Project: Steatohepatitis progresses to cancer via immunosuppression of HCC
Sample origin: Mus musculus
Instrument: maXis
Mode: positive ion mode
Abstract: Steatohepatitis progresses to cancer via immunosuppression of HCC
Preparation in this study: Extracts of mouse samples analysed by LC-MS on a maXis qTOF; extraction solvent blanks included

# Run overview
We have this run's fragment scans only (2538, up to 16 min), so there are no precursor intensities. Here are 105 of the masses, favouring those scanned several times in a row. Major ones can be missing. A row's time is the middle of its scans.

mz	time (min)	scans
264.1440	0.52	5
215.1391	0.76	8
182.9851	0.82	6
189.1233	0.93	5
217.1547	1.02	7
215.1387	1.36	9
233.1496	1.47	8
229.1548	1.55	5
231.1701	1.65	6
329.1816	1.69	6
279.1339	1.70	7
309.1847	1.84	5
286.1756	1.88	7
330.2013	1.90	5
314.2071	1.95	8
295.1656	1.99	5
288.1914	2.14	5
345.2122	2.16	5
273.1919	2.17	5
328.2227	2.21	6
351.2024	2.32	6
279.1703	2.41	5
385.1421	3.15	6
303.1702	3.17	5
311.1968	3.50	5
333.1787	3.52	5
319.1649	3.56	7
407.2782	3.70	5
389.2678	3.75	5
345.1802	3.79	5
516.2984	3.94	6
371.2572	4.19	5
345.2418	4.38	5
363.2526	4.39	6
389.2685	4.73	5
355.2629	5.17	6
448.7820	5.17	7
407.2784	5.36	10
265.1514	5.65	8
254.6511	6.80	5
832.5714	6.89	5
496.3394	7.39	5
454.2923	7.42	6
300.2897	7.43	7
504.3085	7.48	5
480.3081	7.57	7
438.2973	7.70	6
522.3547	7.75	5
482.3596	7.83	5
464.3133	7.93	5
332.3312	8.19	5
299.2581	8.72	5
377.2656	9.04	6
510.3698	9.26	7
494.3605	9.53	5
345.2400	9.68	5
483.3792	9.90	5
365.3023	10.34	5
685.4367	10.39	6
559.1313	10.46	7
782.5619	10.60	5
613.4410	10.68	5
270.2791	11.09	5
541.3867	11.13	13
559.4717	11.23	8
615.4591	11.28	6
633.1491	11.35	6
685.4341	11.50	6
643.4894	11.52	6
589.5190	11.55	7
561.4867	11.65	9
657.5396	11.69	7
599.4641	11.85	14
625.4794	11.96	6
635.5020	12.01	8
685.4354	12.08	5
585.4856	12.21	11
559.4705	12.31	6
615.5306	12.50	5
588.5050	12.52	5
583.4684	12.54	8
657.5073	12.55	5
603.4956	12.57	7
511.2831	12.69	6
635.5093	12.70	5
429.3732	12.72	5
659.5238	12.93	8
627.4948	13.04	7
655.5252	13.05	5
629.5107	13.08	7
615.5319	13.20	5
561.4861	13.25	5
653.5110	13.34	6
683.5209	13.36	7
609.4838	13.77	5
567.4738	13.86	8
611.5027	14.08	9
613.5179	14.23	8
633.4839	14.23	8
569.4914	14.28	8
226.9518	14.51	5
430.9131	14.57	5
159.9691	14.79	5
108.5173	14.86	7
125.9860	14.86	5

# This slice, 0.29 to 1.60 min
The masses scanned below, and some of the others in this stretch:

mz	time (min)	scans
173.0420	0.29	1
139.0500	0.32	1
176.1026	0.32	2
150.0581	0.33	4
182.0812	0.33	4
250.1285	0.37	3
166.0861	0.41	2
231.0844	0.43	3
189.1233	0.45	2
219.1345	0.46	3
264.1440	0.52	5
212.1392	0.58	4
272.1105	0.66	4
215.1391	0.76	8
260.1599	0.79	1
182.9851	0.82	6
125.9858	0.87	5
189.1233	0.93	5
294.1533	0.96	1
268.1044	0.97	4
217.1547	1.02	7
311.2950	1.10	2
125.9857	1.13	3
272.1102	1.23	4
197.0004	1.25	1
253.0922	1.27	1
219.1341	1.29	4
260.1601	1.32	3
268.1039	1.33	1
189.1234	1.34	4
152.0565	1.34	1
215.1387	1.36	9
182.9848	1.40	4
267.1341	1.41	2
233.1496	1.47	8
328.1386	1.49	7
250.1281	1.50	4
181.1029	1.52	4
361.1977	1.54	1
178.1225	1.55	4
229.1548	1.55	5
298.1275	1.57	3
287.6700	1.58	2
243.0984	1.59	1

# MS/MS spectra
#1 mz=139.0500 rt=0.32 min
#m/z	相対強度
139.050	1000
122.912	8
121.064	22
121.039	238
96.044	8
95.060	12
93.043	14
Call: Likely formula C6H6N2O2 ([M+H]+, ion C6H7N2O2+).
Assigned peaks: 95.060 C5H7N2+ (CO2 lost) | 121.039 C6H5N2O+ (H2O lost) | 139.050 C6H7N2O2+ precursor
Chance of each structure for C6H6N2O2 [M+H]+: Urocanic acid, O=C(O)C=Cc1cnc[nH]1: 0.35 | something else: 0.65

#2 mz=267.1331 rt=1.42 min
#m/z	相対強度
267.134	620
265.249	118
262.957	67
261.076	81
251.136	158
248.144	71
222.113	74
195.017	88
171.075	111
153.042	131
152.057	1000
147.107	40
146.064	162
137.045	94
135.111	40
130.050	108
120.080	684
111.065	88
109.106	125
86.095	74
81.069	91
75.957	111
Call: Likely formula C13H18N2O4 ([M+H]+, ion C13H19N2O4+). This scan alone may not settle the call.
Assigned peaks: 86.095 C5H12N+ | 120.080 C8H10N+ | 130.050 C5H8NO3+ | 152.057 C7H8N2O2+• | 153.042 C7H7NO3+• | 267.134 C13H19N2O4+ precursor

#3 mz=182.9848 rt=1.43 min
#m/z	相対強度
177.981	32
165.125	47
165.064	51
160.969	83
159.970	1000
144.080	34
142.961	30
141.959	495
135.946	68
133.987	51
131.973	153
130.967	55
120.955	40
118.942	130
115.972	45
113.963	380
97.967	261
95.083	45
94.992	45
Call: Reads as inorganic or metal-containing ion.

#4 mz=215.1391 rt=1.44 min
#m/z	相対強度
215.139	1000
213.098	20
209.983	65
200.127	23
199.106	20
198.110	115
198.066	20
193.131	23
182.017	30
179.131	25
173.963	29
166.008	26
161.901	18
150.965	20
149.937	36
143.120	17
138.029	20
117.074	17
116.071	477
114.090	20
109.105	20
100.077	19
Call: Tentative composition C10H19N2O3+.
Assigned peaks: 116.071 C5H10NO2+ (C5H9NO lost) | 215.139 C10H19N2O3+ precursor

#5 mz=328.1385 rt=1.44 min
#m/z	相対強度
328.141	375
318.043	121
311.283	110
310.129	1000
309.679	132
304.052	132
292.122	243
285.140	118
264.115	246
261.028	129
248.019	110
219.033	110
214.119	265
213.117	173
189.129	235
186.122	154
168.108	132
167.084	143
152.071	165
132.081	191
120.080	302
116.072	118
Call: Tentative composition C15H22NO7+.

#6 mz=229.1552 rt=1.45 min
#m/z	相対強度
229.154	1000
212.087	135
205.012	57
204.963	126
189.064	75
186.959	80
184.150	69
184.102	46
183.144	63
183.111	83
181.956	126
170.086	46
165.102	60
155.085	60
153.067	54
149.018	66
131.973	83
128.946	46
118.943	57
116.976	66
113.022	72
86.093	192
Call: Tentative composition C11H21N2O3+. This scan alone may not settle the call.

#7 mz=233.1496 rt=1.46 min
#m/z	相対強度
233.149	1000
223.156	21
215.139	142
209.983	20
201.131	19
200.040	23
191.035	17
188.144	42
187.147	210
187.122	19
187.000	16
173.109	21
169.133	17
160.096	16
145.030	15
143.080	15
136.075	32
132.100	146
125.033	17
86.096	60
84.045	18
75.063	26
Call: Likely formula C10H20N2O4 ([M+H]+, ion C10H21N2O4+).

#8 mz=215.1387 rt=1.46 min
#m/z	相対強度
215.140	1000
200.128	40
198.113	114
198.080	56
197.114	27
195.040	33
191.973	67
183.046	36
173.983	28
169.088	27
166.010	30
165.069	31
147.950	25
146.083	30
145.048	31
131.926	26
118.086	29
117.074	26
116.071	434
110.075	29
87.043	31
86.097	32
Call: Likely formula C10H18N2O3 ([M+H]+, ion C10H19N2O3+).
Assigned peaks: 86.097 C5H12N+ | 87.043 C4H7O2+ | 116.071 C5H10NO2+ (C5H9NO lost) | 118.086 C5H12NO2+ (C5H7NO lost) | 198.113 C10H16NO3+ (NH3 lost) | 215.140 C10H19N2O3+ precursor

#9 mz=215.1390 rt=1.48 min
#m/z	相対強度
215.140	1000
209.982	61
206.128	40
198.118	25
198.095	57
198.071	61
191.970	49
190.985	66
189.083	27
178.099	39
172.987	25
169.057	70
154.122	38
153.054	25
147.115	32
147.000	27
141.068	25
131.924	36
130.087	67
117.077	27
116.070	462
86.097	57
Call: Tentative composition C10H19N2O3+.

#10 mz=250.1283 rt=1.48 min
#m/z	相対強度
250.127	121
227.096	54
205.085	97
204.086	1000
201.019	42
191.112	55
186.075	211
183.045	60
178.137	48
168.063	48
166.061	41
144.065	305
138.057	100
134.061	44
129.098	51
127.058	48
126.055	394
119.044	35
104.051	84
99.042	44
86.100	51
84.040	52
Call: [M+H]+ of C10H19NO6; best candidate, uncertain: CCOC1OC(CO)C(O)C(O)C1NC(C)=O. Likely class: Organooxygen compounds. This scan alone may not settle the call.
Assigned peaks: 126.055 C6H8NO2+ | 144.065 C6H10NO3+ | 204.086 C8H14NO5+ (C2H6O lost) | 250.127 C10H20NO6+ precursor
Chance of each structure for C10H19NO6 [M+H]+: CCOC1OC(CO)C(O)C(O)C1NC(C)=O: 0.61 | COC1OC(CO)C(O)C(OC)C1NC(C)=O: 0.03 | something else: 0.36

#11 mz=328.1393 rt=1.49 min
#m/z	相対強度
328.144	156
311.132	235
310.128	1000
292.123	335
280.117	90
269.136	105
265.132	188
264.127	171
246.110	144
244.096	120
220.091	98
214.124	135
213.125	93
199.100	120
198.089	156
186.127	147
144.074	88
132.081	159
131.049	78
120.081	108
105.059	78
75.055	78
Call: Composition C15H22NO7+; not identified further. This scan alone may not settle the call.

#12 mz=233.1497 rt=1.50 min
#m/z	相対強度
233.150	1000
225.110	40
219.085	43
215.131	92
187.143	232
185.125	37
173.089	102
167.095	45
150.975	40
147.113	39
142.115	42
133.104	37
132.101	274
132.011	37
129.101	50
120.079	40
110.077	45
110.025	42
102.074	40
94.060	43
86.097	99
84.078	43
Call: Tentative composition C10H21N2O4+.

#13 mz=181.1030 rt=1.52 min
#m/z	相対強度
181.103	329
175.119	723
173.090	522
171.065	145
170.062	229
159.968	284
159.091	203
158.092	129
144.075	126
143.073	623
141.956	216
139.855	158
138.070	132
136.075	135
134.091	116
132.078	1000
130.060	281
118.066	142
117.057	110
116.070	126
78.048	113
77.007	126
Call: No confident formula. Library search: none.

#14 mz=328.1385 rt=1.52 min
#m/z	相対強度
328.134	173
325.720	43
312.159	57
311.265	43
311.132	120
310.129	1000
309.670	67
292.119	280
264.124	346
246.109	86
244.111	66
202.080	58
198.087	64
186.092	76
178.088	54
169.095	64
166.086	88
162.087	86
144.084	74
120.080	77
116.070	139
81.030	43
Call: Likely formula C15H21NO7 ([M+H]+, ion C15H22NO7+).
Assigned peaks: 116.070 C5H10NO2+ | 120.080 C8H10N+ | 166.086 C9H12NO2+ | 186.092 C12H12NO+ | 310.129 C15H20NO6+ (H2O lost)

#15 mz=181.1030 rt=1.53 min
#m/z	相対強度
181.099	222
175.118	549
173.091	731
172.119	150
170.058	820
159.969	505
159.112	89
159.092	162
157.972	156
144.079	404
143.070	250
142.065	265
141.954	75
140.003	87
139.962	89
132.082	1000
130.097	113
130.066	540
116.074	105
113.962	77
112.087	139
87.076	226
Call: No confident formula. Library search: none.

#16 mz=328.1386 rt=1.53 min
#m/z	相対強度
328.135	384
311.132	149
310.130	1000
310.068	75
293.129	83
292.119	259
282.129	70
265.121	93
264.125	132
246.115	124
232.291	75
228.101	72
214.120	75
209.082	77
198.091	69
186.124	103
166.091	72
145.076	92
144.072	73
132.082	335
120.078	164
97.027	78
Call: Composition C15H22NO7+; not identified further.

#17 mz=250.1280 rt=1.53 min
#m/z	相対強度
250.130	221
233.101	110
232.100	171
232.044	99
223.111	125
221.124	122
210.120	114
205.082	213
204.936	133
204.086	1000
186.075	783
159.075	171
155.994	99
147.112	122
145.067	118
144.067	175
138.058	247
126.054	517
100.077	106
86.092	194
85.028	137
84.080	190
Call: Likely formula C10H19NO6 ([M+H]+, ion C10H20NO6+).
Assigned peaks: 84.080 C5H10N+ | 85.028 C4H5O2+ | 126.054 C6H8NO2+ | 186.075 C8H12NO4+ | 204.086 C8H14NO5+ (C2H6O lost) | 233.101 C10H17O6+ (NH3 lost) | 250.130 C10H20NO6+ precursor
Chance of each structure for C10H19NO6 [M+H]+: CCOC1OC(CO)C(O)C(O)C1NC(C)=O: 0.21 | COC1OC(CO)C(O)C(OC)C1NC(C)=O: 0.17 | something else: 0.62

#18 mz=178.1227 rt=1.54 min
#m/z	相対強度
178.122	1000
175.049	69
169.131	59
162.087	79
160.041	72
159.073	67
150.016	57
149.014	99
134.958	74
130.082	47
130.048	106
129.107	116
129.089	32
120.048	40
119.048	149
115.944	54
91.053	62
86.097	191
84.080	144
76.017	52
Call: Composition C11H16NO+; not identified further. This scan alone may not settle the call.

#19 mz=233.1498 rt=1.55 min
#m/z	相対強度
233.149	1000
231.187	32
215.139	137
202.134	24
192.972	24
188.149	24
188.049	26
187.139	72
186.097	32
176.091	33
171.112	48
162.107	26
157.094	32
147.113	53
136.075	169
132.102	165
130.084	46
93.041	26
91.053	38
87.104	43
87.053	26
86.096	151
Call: Tentative composition C10H21N2O4+. Likely class: Carboxylic acids and derivatives.
Assigned peaks: 86.096 C5H12N+ | 132.102 C6H14NO2+ | 136.075 C8H10NO+ | 147.113 C6H15N2O2+ (C4H6O2 lost) | 171.112 C8H15N2O2+ (C2H6O2 lost) | 176.091 C7H14NO4+ (C3H7N lost) | 215.139 C10H19N2O3+ (H2O lost) | 233.149 C10H21N2O4+ precursor

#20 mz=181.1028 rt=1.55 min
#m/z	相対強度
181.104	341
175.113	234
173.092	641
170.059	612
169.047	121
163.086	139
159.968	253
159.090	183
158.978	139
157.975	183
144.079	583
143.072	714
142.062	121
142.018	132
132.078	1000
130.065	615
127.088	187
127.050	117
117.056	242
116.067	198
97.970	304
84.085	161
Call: No confident formula. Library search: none.

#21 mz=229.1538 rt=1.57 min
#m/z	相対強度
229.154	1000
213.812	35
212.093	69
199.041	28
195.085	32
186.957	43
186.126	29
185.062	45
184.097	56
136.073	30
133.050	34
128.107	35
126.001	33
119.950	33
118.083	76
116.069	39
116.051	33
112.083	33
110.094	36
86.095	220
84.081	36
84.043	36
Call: Tentative composition C11H21N2O3+. This scan alone may not settle the call.

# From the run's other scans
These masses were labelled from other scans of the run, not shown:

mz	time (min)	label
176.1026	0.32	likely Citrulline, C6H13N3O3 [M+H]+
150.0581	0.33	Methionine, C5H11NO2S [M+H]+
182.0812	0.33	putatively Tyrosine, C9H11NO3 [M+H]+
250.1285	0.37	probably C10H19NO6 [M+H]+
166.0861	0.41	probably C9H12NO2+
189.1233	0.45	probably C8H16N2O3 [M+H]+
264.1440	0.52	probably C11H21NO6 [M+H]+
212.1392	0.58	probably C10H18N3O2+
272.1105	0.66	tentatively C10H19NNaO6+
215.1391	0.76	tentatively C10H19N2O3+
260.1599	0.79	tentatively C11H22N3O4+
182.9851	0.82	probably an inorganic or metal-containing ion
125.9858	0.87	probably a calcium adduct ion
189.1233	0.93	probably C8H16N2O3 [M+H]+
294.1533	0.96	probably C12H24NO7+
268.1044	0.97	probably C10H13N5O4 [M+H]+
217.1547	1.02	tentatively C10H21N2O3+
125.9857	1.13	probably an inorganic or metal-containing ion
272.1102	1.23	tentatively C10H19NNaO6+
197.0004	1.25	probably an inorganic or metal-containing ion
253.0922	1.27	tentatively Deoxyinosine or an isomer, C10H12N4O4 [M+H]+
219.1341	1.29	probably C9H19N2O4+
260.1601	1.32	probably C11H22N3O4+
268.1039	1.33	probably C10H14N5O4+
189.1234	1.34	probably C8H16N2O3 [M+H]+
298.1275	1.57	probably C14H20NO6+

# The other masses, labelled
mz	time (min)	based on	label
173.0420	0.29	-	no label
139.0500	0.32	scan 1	probably C6H6N2O2 [M+H]+
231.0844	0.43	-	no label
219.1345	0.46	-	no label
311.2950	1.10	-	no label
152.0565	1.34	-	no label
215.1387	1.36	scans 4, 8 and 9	probably C10H18N2O3 [M+H]+
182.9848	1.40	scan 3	probably an inorganic or metal-containing ion
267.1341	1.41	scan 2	probably C13H18N2O4 [M+H]+
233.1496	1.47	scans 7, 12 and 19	probably C10H20N2O4 [M+H]+
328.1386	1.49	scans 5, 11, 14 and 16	probably C15H21NO7 [M+H]+
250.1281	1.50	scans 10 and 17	tentatively CCOC1OC(CO)C(O)C(O)C1NC(C)=O, C10H19NO6 [M+H]+
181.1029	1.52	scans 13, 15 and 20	no label
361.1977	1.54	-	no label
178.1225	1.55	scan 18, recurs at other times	probably C11H16NO+ (perhaps background, or a peak's tail)
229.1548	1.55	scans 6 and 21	tentatively C11H21N2O3+
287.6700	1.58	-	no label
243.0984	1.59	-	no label